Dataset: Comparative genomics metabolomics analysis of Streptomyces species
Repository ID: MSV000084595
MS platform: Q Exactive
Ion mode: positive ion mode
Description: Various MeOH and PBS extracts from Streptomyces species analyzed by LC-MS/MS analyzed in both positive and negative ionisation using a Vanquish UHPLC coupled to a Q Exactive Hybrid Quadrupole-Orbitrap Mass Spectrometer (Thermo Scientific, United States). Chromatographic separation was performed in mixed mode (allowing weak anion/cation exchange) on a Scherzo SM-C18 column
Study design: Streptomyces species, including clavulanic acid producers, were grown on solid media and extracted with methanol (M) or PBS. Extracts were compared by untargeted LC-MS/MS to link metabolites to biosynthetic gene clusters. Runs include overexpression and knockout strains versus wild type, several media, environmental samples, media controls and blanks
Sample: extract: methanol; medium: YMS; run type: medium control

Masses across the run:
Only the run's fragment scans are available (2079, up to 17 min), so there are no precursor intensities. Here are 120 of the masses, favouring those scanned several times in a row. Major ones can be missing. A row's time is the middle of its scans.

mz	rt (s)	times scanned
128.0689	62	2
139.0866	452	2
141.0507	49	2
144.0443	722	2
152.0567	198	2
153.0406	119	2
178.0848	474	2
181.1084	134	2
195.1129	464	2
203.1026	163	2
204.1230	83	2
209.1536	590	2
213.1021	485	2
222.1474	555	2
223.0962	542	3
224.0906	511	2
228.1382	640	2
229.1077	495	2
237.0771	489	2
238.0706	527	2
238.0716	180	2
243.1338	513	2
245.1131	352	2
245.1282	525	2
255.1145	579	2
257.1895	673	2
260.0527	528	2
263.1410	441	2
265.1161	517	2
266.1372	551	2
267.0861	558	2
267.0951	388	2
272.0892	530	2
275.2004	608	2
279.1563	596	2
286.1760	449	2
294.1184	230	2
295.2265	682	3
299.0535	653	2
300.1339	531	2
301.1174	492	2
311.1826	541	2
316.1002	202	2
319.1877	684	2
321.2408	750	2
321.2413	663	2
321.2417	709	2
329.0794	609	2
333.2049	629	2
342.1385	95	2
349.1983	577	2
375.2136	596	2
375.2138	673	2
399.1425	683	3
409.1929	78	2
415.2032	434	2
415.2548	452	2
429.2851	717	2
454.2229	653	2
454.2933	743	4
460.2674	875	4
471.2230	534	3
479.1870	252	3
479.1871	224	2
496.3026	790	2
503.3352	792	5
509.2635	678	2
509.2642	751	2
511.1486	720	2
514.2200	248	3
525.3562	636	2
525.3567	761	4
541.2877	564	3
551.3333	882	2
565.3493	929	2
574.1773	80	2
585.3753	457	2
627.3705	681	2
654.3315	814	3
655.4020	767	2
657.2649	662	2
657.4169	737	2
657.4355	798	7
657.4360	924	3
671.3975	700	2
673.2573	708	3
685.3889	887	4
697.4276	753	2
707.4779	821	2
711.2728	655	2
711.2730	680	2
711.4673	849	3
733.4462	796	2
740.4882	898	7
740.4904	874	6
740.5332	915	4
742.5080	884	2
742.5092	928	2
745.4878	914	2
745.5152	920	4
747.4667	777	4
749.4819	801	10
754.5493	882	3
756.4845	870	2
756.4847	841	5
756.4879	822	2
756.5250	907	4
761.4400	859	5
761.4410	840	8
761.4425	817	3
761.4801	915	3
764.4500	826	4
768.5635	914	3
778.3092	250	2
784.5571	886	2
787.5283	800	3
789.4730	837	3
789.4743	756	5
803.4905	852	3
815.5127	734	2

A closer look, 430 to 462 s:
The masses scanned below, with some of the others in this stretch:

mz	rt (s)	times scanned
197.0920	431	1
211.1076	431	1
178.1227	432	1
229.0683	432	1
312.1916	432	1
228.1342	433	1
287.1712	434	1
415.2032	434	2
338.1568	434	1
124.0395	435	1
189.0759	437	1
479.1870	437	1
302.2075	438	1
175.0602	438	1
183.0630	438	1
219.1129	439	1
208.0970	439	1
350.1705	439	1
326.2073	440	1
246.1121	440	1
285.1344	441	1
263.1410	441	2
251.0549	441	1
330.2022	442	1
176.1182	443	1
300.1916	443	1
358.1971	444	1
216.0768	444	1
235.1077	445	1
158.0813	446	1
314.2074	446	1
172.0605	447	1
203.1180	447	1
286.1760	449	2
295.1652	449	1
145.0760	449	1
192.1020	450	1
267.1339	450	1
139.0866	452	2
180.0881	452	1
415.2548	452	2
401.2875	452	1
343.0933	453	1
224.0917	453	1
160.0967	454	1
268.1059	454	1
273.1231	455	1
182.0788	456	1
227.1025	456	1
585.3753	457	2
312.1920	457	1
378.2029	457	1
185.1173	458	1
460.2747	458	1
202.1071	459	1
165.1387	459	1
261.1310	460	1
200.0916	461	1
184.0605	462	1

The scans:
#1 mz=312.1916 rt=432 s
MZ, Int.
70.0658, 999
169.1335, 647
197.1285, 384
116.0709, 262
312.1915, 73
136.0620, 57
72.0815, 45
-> Tentatively Pro-Val-Pro, CC(C)C(NC(=O)C1CCCN1)C(=O)N1CCCC1C(=O)O or a related isomer (C15H25N3O4, [M+H]+). Confidence 0.62.
Peak assignments:
- 70.0658 C4H8N+
- 72.0815 C4H10N+
- 116.0709 C5H10NO2+
- 169.1335 C9H17N2O+
- 197.1285 C10H17N2O2+
- 312.1915 C15H26N3O4+ precursor

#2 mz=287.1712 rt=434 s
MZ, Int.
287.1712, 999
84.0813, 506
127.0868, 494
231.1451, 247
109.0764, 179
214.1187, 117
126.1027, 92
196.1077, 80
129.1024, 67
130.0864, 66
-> Likely formula C12H22N4O4 ([M+H]+, ion C12H23N4O4+). Confidence 0.82. Likely class: Carboxylic acids and derivatives.
Peak assignments:
- 84.0813 C5H10N+
- 109.0764 C6H9N2+
- 126.1027 C6H12N3+
- 127.0868 C6H11N2O+
- 129.1024 C6H13N2O+
- 130.0864 C6H12NO2+
- 196.1077 C9H14N3O2+ (C3H9NO2 lost)
- 214.1187 C9H16N3O3+ (C3H7NO lost)
- 231.1451 C9H19N4O3+ (C3H4O lost)
- 287.1712 C12H23N4O4+ precursor

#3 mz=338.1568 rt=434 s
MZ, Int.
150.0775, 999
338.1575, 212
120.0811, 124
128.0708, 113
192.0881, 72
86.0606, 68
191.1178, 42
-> Likely formula C13H19N7O4 ([M+H]+, ion C13H20N7O4+). Confidence 0.82.
Peak assignments:
- 86.0606 C4H8NO+
- 120.0811 C8H10N+
- 128.0708 C6H10NO2+
- 150.0775 C6H8N5+
- 192.0881 C8H10N5O+
- 338.1575 C13H20N7O4+ precursor

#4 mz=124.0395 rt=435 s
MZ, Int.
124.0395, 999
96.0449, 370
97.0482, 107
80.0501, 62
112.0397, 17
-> Tentatively nicotinic acid, O=C(O)c1cccnc1 or a related isomer (C6H5NO2, [M+H]+). Confidence 0.66.
Peak assignments:
- 80.0501 C5H6N+ (CO2 lost)
- 96.0449 C5H6NO+ (CO lost)
- 124.0395 C6H6NO2+ precursor
Chance of each structure for C6H5NO2 [M+H]+:
- nicotinic acid, O=C(O)c1cccnc1: 42%
- other: 58%

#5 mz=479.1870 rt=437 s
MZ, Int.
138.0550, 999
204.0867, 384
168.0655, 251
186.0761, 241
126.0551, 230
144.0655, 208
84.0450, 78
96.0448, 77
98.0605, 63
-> [M+H-H2O]+ of C19H32N2O13; probably (NAG)(NAM)-None, CC(=O)NC1C(OC2C(CO)OC(O)C(NC(C)=O)C2OC(C)C(=O)O)OC(CO)C(O)C1O or a near isomer. Confidence 0.82.
Peak assignments:
- 84.0450 C4H6NO+
- 96.0448 C5H6NO+
- 98.0605 C5H8NO+
- 126.0551 C6H8NO2+
- 138.0550 C7H8NO2+
- 144.0655 C6H10NO3+
- 168.0655 C8H10NO3+
- 186.0761 C8H12NO4+
- 204.0867 C8H14NO5+
Chance of each structure:
- (NAG)(NAM)-None, CC(=O)NC1C(OC2C(CO)OC(O)C(NC(C)=O)C2OC(C)C(=O)O)OC(CO)C(O)C1O as [M+H-H2O]+: 24%
- (NAG)(anNAM)-None, CC(=O)NC1C(OC2C3COC(O3)C(NC(C)=O)C2OC(C)C(=O)O)OC(CO)C(O)C1O as [M+H]+: 7%
- beta-MurNAc-(1->4)-GlcpNAc, CC(=O)NC1C(O)OC(CO)C(OC2OC(CO)C(O)C(OC(C)C(=O)O)C2NC(C)=O)C1O as [M+H-H2O]+: 7%
- CC(=O)NC1C(OC(=O)C(C)OC2C(O)C(CO)OC(O)C2NC(C)=O)OC(CO)C(O)C1O as [M+H-H2O]+: 3%
- other: 59%

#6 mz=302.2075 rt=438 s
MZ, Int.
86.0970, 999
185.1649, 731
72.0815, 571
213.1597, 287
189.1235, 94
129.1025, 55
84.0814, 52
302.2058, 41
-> Tentatively Ile-Val-Ala, CCC(C)C(N)C(=O)NC(C(=O)NC(C)C(=O)O)C(C)C or a related isomer (C14H27N3O4, [M+H]+). Confidence 0.51.
Peak assignments:
- 72.0815 C4H10N+
- 84.0814 C5H10N+
- 86.0970 C5H12N+
- 129.1025 C6H13N2O+
- 185.1649 C10H21N2O+
- 189.1235 C8H17N2O3+
- 213.1597 C11H21N2O2+ (C3H7NO2 lost)
- 302.2058 C14H28N3O4+ precursor
Chance of each structure for C14H27N3O4 [M+H]+:
- Ile-Val-Ala, CCC(C)C(N)C(=O)NC(C(=O)NC(C)C(=O)O)C(C)C: 12%
- Val-Ile-Ala, CCC(C)C(NC(=O)C(N)C(C)C)C(=O)NC(C)C(=O)O: 4%
- Leu-Val-Ala, CC(C)CC(N)C(=O)NC(C(=O)NC(C)C(=O)O)C(C)C: 3%
- other: 81%

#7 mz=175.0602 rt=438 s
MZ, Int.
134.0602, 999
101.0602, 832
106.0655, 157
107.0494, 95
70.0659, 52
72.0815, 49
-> Best ion formula, uncertain: C7H11O5+. A better scan would help confirm this.

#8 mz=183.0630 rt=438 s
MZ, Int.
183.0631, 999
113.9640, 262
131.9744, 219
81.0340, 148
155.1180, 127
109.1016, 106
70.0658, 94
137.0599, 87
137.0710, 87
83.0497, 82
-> Low-mass fragments fit 137.0710 C7H9N2O+, 83.0497 C5H7O+.

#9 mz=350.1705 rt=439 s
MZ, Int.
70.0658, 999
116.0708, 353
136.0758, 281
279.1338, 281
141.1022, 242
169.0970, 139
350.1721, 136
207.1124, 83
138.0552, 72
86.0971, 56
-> [M+H]+ of C17H23N3O5; probably Ala-Pro-Tyr, CC(N)C(=O)N1CCCC1C(=O)NC(Cc1ccc(O)cc1)C(=O)O or a near isomer. Confidence 0.73.
Peak assignments:
- 70.0658 C4H8N+
- 86.0971 C5H12N+
- 116.0708 C5H10NO2+
- 136.0758 C8H10NO+
- 138.0552 C7H8NO2+
- 141.1022 C7H13N2O+
- 169.0970 C8H13N2O2+
- 207.1124 C11H15N2O2+
- 279.1338 C14H19N2O4+ (C3H5NO lost)
- 350.1721 C17H24N3O5+ precursor

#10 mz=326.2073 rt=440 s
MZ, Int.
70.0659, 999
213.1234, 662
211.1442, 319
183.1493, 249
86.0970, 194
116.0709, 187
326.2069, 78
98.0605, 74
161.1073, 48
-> Tentatively Ile-Pro-Pro, CCC(C)C(N)C(=O)N1CCCC1C(=O)N1CCCC1C(=O)O or a related isomer (C16H27N3O4, [M+H]+). Confidence 0.57.
Peak assignments:
- 70.0659 C4H8N+
- 86.0970 C5H12N+
- 98.0605 C5H8NO+
- 116.0709 C5H10NO2+
- 161.1073 C10H13N2+
- 183.1493 C10H19N2O+
- 211.1442 C11H19N2O2+
- 213.1234 C10H17N2O3+
- 326.2069 C16H28N3O4+ precursor

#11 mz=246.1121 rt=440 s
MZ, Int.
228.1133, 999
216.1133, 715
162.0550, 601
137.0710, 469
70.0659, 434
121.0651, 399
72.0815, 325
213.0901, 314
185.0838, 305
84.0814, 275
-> Best ion formula, uncertain: C14H16NO3+. This ion alone may not settle the call. Confidence 0.61.
Peak assignments:
- 70.0659 C4H8N+
- 72.0815 C4H10N+
- 84.0814 C5H10N+
- 121.0651 C8H9O+
- 162.0550 C9H8NO2+ (C5H8O lost)
- 185.0838 C12H11NO+•

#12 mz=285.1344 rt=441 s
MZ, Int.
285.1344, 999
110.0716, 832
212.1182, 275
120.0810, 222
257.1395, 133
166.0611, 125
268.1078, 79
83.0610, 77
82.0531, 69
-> Likely formula C15H16N4O2 ([M+H]+, ion C15H17N4O2+). Confidence 0.85. Likely class: Carboxylic acids and derivatives.
Peak assignments:
- 83.0610 C4H7N2+
- 110.0716 C5H8N3+
- 120.0810 C8H10N+
- 166.0611 C7H8N3O2+
- 212.1182 C13H14N3+ (C2H3NO2 lost)
- 257.1395 C14H17N4O+ (CO lost)
- 268.1078 C15H14N3O2+ (NH3 lost)
- 285.1344 C15H17N4O2+ precursor
Chance of each structure:
- CYCLO(-HIS-PHE), O=C1NC(Cc2cnc[nH]2)C(=O)NC1Cc1ccccc1 as [M+H]+: 58%
- Phe-his, NC(Cc1ccccc1)C(=O)NC(Cc1cnc[nH]1)C(=O)O as [M+H-H2O]+: 9%
- other: 33%

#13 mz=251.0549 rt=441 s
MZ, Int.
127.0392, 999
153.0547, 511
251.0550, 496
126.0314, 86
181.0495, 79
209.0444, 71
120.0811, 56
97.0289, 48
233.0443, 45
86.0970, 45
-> Likely formula C12H10O6 ([M+H]+, ion C12H11O6+). Confidence 0.95.
Peak assignments:
- 97.0289 C5H5O2+
- 127.0392 C6H7O3+
- 153.0547 C8H9O3+ (C4H2O3 lost)
- 181.0495 C9H9O4+ (C3H2O2 lost)
- 209.0444 C10H9O5+ (C2H2O lost)
- 233.0443 C12H9O5+ (H2O lost)
- 251.0550 C12H11O6+ precursor
Chance of each structure for C12H10O6 [M+H]+:
- Diphlorethol, Oc1cc(O)cc(Oc2c(O)cc(O)cc2O)c1: 17%
- O=c1ccoc(CCc2occc(=O)c2O)c1O (in silico): 4%
- other: 79%

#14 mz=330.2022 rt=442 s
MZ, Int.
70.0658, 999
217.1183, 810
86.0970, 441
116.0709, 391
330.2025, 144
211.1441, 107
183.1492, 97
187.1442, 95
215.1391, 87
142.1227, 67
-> Tentatively Ile-Pro-Thr, CCC(C)C(N)C(=O)N1CCCC1C(=O)NC(C(=O)O)C(C)O or a related isomer (C15H27N3O5, [M+H]+). Confidence 0.61. Likely class: Carboxylic acids and derivatives.
Peak assignments:
- 70.0658 C4H8N+
- 86.0970 C5H12N+
- 116.0709 C5H10NO2+
- 142.1227 C8H16NO+
- 183.1492 C10H19N2O+
- 187.1442 C9H19N2O2+
- 211.1441 C11H19N2O2+
- 215.1391 C10H19N2O3+
- 217.1183 C9H17N2O4+
- 330.2025 C15H28N3O5+ precursor

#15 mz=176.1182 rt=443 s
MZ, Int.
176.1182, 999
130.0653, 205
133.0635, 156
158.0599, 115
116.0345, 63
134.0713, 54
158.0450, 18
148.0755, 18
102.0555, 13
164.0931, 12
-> Likely formula C10H13N3 ([M+H]+, ion C10H14N3+). Confidence 0.77.
Peak assignments:
- 130.0653 C9H8N+ (CH6N2 lost)
- 133.0635 C7H7N3+•
- 134.0713 C7H8N3+ (C3H6 lost)
- 176.1182 C10H14N3+ precursor

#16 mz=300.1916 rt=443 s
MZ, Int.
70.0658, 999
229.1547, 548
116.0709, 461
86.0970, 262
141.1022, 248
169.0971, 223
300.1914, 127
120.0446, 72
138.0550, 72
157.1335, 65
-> Likely formula C14H25N3O4 ([M+H]+, ion C14H26N3O4+). Confidence 0.97.
Peak assignments:
- 70.0658 C4H8N+
- 86.0970 C5H12N+
- 116.0709 C5H10NO2+
- 120.0446 C7H6NO+
- 138.0550 C7H8NO2+
- 141.1022 C7H13N2O+
- 157.1335 C8H17N2O+
- 169.0971 C8H13N2O2+
- 229.1547 C11H21N2O3+ (C3H5NO lost)
- 300.1914 C14H26N3O4+ precursor
Chance of each structure for C14H25N3O4 [M+H]+:
- Ala-Pro-Ile, CCC(C)C(NC(=O)C1CCCN1C(=O)C(C)N)C(=O)O: 48%
- Ala-Pro-Leu, CC(C)CC(NC(=O)C1CCCN1C(=O)C(C)N)C(=O)O: 12%
- other: 40%

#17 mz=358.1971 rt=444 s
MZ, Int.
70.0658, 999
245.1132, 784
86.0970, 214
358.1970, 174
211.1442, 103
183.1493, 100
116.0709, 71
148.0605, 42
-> Tentatively Ile-Pro-Glu, CCC(C)C(N)C(=O)N1CCCC1C(=O)NC(CCC(=O)O)C(=O)O or a related isomer (C16H27N3O6, [M+H]+). Confidence 0.53.
Peak assignments:
- 70.0658 C4H8N+
- 86.0970 C5H12N+
- 116.0709 C5H10NO2+
- 148.0605 C5H10NO4+
- 183.1493 C10H19N2O+
- 211.1442 C11H19N2O2+
- 245.1132 C10H17N2O5+
- 358.1970 C16H28N3O6+ precursor
Chance of each structure for C16H27N3O6 [M+H]+:
- Ile-Pro-Glu, CCC(C)C(N)C(=O)N1CCCC1C(=O)NC(CCC(=O)O)C(=O)O: 13%
- Leu-Pro-Glu, CC(C)CC(N)C(=O)N1CCCC1C(=O)NC(CCC(=O)O)C(=O)O: 10%
- other: 77%

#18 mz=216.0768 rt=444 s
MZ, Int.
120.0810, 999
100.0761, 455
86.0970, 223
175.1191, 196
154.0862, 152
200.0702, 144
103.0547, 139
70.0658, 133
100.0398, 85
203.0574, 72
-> Ranked ion formulas (unconfirmed): C11H10N3O2+ 0.85. Assuming C11H10N3O2+: fragments: 120.0810 C8H10N+, 103.0547 C8H7+, 100.0398 C4H6NO2+.

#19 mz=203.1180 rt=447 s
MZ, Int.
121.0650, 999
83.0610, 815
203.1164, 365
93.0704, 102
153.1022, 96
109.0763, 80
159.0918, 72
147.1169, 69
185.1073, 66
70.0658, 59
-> Composition C12H15N2O+; not identified further. Confidence 0.99.
Peak assignments:
- 70.0658 C4H8N+
- 83.0610 C4H7N2+
- 93.0704 C7H9+
- 109.0763 C6H9N2+ (C6H6O lost)
- 121.0650 C8H9O+ (C4H6N2 lost)
- 147.1169 C11H15+ (CN2O lost)
- 153.1022 C8H13N2O+ (C4H2 lost)
- 159.0918 C10H11N2+ (C2H4O lost)
- 185.1073 C12H13N2+ (H2O lost)
- 203.1164 C12H15N2O+ precursor

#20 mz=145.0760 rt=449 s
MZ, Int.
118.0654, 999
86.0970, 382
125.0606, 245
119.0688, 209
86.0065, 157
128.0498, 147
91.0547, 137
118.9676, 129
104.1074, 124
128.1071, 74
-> Likely formula C9H8N2 ([M+H]+, ion C9H9N2+). Confidence 0.94.
Peak assignments:
- 91.0547 C7H7+ (C2H2N2 lost)
- 118.0654 C8H8N+ (HCN lost)
- 128.0498 C9H6N+ (NH3 lost)

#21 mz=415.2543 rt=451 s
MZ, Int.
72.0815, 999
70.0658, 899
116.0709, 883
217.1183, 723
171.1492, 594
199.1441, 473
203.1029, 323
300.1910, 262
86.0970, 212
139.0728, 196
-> Likely formula C19H34N4O6 ([M+H]+, ion C19H35N4O6+). Confidence 0.93.
Peak assignments:
- 70.0658 C4H8N+
- 72.0815 C4H10N+
- 86.0970 C5H12N+
- 116.0709 C5H10NO2+
- 171.1492 C9H19N2O+
- 199.1441 C10H19N2O2+
- 203.1029 C8H15N2O4+
- 217.1183 C9H17N2O4+

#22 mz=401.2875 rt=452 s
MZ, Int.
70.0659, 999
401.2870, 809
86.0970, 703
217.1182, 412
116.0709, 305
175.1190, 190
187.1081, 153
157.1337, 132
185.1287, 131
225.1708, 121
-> Likely formula C18H36N6O4 ([M+H]+, ion C18H37N6O4+). Confidence 0.95. Likely class: Polypeptides.
Peak assignments:
- 70.0659 C4H8N+
- 86.0970 C5H12N+
- 116.0709 C5H10NO2+
- 157.1337 C8H17N2O+
- 175.1190 C6H15N4O2+
- 185.1287 C9H17N2O2+
- 187.1081 C8H15N2O3+
- 217.1182 C9H17N2O4+
- 225.1708 C11H21N4O+
- 401.2870 C18H37N6O4+ precursor

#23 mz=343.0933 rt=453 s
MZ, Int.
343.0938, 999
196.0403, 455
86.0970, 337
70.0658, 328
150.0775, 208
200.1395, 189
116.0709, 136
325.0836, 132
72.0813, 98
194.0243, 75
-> Losses from the precursor: H2O to 325.0836. Low-mass fragments fit 150.0775 C6H8N5+, 116.0709 C5H10NO2+, 86.0970 C5H12N+, 72.0813 C4H10N+. Often a marker: 86.0970 (leucine or isoleucine immonium); isomers are possible.

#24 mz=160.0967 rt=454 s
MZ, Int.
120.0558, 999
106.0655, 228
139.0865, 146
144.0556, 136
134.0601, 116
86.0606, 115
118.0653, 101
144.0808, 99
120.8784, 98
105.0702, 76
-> Likely formula C7H13NO3 ([M+H]+, ion C7H14NO3+). Some main peaks are unassigned, so the spectrum may be mixed.

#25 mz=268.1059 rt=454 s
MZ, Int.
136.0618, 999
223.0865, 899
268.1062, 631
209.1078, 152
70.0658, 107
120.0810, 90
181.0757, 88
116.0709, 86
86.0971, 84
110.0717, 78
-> Low-mass fragments fit 136.0618 C5H6N5+, 120.0810 C8H10N+, 116.0709 C5H10NO2+, 110.0717 C5H8N3+. Often a marker: 136.0618 (protonated adenine); isomers are possible.

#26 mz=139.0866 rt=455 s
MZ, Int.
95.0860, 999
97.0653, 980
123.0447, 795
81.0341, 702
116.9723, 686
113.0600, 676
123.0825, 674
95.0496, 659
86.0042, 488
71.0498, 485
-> Best ion formula, uncertain: C7H11N2O+.

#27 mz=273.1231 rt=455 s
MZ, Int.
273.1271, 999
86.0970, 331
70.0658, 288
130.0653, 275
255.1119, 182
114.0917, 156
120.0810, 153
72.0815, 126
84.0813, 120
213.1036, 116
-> Losses from the precursor: H2O to 255.1119, C2H4O2 to 213.1036. Low-mass fragments fit 130.0653 C9H8N+, 120.0810 C8H10N+, 114.0917 C6H12NO+, 86.0970 C5H12N+, 84.0813 C5H10N+. Often a marker: 130.0653 (indole methylene), 120.0810 (phenylalanine immonium), 86.0970 (leucine or isoleucine immonium); isomers are possible.

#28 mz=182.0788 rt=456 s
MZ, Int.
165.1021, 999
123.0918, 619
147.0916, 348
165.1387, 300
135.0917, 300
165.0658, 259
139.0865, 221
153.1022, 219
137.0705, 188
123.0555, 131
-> Best ion formula, uncertain: C7H13NNaO3+. A better scan would help confirm this. Some main peaks are unassigned, so the spectrum may be mixed.

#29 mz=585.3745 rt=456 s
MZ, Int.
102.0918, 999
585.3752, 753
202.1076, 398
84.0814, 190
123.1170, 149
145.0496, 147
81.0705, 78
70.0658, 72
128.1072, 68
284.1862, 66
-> Best ion formula, uncertain: C30H53N2O9+. Confidence 0.69.
Peak assignments:
- 70.0658 C4H8N+
- 81.0705 C6H9+
- 84.0814 C5H10N+
- 102.0918 C5H12NO+
- 123.1170 C9H15+
- 128.1072 C7H14NO+
- 145.0496 C6H9O4+
- 202.1076 C9H16NO4+
- 284.1862 C15H26NO4+
- 585.3752 C30H53N2O9+ precursor
Chance of each structure for C30H52N2O9 [M+H]+:
- CC1(C)CC(OC(=O)CCC(=O)OC2CC(C)(C)N(CCOC(=O)CCC(=O)O)C(C)(C)C2)CC(C)(C)N1CCO (in silico): 10%
- other: 90%

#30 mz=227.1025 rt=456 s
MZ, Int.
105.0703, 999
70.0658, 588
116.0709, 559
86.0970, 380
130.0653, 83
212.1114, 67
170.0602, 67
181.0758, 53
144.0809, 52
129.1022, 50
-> Likely formula C10H14N2O4 ([M+H]+, ion C10H15N2O4+). Confidence 0.75. Likely class: Carboxylic acids and derivatives.
Peak assignments:
- 70.0658 C4H8N+
- 86.0970 C5H12N+
- 105.0703 C8H9+
- 116.0709 C5H10NO2+
- 129.1022 C6H13N2O+ (C4H2O3 lost)
- 130.0653 C9H8N+

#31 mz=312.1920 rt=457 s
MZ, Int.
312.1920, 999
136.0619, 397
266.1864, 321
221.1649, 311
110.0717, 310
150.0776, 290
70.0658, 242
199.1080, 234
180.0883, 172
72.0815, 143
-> Likely formula C15H25N3O4 ([M+H]+, ion C15H26N3O4+). A better scan would help confirm this. Confidence 0.79.
Peak assignments:
- 70.0658 C4H8N+
- 72.0815 C4H10N+
- 110.0717 C5H8N3+
- 199.1080 C9H15N2O3+
- 221.1649 C13H21N2O+ (C2H5NO3 lost)
- 266.1864 C14H24N3O2+ (CH2O2 lost)
- 312.1920 C15H26N3O4+ precursor
Chance of each structure for C15H25N3O4 [M+H]+:
- Val-pro-pro, CC(C)C(N)C(=O)N1CCCC1C(=O)N1CCCC1C(=O)O: 13%
- Pro-Val-Pro, CC(C)C(NC(=O)C1CCCN1)C(=O)N1CCCC1C(=O)O: 10%
- other: 77%

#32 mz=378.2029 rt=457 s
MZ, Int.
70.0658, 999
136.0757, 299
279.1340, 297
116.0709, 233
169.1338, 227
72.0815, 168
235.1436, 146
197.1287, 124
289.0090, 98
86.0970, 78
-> Likely formula C19H27N3O5 ([M+H]+, ion C19H28N3O5+). A better scan would help confirm this. Confidence 0.84.
Peak assignments:
- 70.0658 C4H8N+
- 72.0815 C4H10N+
- 86.0970 C5H12N+
- 116.0709 C5H10NO2+
- 136.0757 C8H10NO+
- 169.1338 C9H17N2O+
- 197.1287 C10H17N2O2+
- 235.1436 C13H19N2O2+
- 279.1340 C14H19N2O4+ (C5H9NO lost)
Chance of each structure for C19H27N3O5 [M+H]+:
- Val-Tyr-Pro, CC(C)C(N)C(=O)NC(Cc1ccc(O)cc1)C(=O)N1CCCC1C(=O)O: 22%
- Tyr-Val-Pro, CC(C)C(NC(=O)C(N)Cc1ccc(O)cc1)C(=O)N1CCCC1C(=O)O: 16%
- other: 62%

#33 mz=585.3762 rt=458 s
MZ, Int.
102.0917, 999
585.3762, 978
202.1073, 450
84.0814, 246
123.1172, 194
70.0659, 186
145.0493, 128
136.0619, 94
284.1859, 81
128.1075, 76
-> Best ion formula, uncertain: C30H53N2O9+. A better scan would help confirm this. Confidence 0.59.
Peak assignments:
- 70.0659 C4H8N+
- 84.0814 C5H10N+
- 102.0917 C5H12NO+
- 123.1172 C9H15+
- 128.1075 C7H14NO+
- 145.0493 C6H9O4+
- 202.1073 C9H16NO4+
- 284.1859 C15H26NO4+
- 585.3762 C30H53N2O9+ precursor

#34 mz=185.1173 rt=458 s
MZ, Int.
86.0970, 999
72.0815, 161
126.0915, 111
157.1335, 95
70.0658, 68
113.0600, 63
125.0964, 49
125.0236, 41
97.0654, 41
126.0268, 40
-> Low-mass fragments fit 126.0915 C7H12NO+, 113.0600 C6H9O2+.

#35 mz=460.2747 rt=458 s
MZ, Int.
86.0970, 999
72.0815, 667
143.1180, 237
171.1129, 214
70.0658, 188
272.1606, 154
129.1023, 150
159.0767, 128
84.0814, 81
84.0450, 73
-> Likely formula C20H37N5O7 ([M+H]+, ion C20H38N5O7+). Confidence 0.78.
Peak assignments:
- 70.0658 C4H8N+
- 72.0815 C4H10N+
- 84.0450 C4H6NO+
- 84.0814 C5H10N+
- 86.0970 C5H12N+
- 129.1023 C6H13N2O+
- 143.1180 C7H15N2O+
- 159.0767 C6H11N2O3+
- 171.1129 C8H15N2O2+
- 272.1606 C12H22N3O4+

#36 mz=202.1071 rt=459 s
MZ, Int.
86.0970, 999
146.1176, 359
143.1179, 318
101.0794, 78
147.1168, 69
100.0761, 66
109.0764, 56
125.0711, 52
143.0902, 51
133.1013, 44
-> Best ion formula, uncertain: C9H16NO4+. A better scan would help confirm this. Confidence 0.75.
Peak assignments:
- 86.0970 C5H12N+
- 100.0761 C5H10NO+
- 146.1176 C7H16NO2+ (C2O2 lost)

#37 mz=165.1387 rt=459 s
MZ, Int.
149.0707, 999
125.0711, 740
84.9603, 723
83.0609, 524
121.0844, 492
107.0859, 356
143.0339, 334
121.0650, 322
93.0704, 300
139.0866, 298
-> Best ion formula, uncertain: C10H17N2+. A better scan would help confirm this. Some main peaks are unassigned, so the spectrum may be mixed.

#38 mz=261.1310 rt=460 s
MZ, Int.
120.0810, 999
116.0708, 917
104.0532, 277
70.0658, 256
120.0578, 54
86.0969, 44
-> Low-mass fragments fit 120.0810 C8H10N+, 116.0708 C5H10NO2+. Often a marker: 120.0810 (phenylalanine immonium); isomers are possible.

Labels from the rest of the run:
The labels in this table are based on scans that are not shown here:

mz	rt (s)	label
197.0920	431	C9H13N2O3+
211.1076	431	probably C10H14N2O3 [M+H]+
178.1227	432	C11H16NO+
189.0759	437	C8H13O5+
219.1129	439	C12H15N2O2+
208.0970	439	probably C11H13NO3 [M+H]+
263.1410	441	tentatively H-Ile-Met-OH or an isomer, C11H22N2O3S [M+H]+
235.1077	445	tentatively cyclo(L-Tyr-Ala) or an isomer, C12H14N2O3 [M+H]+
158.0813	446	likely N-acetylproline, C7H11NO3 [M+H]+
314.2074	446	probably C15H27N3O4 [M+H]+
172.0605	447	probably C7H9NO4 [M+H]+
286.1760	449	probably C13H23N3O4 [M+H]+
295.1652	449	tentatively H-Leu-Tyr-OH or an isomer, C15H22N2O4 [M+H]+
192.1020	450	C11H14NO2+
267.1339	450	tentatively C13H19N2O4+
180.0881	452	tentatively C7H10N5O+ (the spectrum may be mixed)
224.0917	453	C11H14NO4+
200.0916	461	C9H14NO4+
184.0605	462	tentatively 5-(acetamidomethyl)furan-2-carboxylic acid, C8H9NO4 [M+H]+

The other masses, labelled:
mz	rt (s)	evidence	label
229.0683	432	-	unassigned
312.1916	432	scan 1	tentatively Pro-Val-Pro or an isomer, C15H25N3O4 [M+H]+
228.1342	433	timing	probably [M+NH4]+ of the molecule that gives 211.1076 (C10H14N2O3)
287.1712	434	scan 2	probably C12H22N4O4 [M+H]+
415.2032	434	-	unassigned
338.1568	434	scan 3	probably C13H19N7O4 [M+H]+
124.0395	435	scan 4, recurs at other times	tentatively nicotinic acid or an isomer, C6H5NO2 [M+H]+ (perhaps background, or a peak's tail)
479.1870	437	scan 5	likely (NAG)(NAM)-None or an isomer, C19H32N2O13 [M+H-H2O]+
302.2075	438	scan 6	tentatively Ile-Val-Ala or an isomer, C14H27N3O4 [M+H]+
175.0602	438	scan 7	tentatively C7H11O5+
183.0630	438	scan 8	unassigned
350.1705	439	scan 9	likely Ala-Pro-Tyr or an isomer, C17H23N3O5 [M+H]+
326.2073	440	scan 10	tentatively Ile-Pro-Pro or an isomer, C16H27N3O4 [M+H]+
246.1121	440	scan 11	tentatively C14H16NO3+
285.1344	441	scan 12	probably C15H16N4O2 [M+H]+
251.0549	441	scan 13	probably C12H10O6 [M+H]+
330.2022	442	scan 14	tentatively Ile-Pro-Thr or an isomer, C15H27N3O5 [M+H]+
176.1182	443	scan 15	probably C10H13N3 [M+H]+
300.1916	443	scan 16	probably C14H25N3O4 [M+H]+
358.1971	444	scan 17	tentatively Ile-Pro-Glu or an isomer, C16H27N3O6 [M+H]+
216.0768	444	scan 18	unassigned
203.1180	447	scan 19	C12H15N2O+
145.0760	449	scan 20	probably C9H8N2 [M+H]+
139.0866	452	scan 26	tentatively C7H11N2O+
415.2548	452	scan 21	probably C19H34N4O6 [M+H]+
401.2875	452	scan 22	probably C18H36N6O4 [M+H]+
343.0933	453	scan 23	unassigned
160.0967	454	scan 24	probably C7H13NO3 [M+H]+ (the spectrum may be mixed)
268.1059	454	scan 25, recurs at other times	unassigned (perhaps background, or a peak's tail)
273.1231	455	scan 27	unassigned
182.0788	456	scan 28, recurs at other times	tentatively C7H13NNaO3+ (the spectrum may be mixed) (perhaps background, or a peak's tail)
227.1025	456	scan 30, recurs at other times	probably C10H14N2O4 [M+H]+ (perhaps background, or a peak's tail)
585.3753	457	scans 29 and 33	tentatively C30H53N2O9+
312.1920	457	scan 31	probably C15H25N3O4 [M+H]+
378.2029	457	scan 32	probably C19H27N3O5 [M+H]+
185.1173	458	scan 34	unassigned
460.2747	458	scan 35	probably C20H37N5O7 [M+H]+
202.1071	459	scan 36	tentatively C9H16NO4+
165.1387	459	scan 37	tentatively C10H17N2+ (the spectrum may be mixed)
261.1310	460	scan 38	unassigned

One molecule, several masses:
- At 431 s, 2 masses probably come from one molecule, C10H14N2O3: 211.1076 [M+H]+ and 228.1342 [M+NH4]+.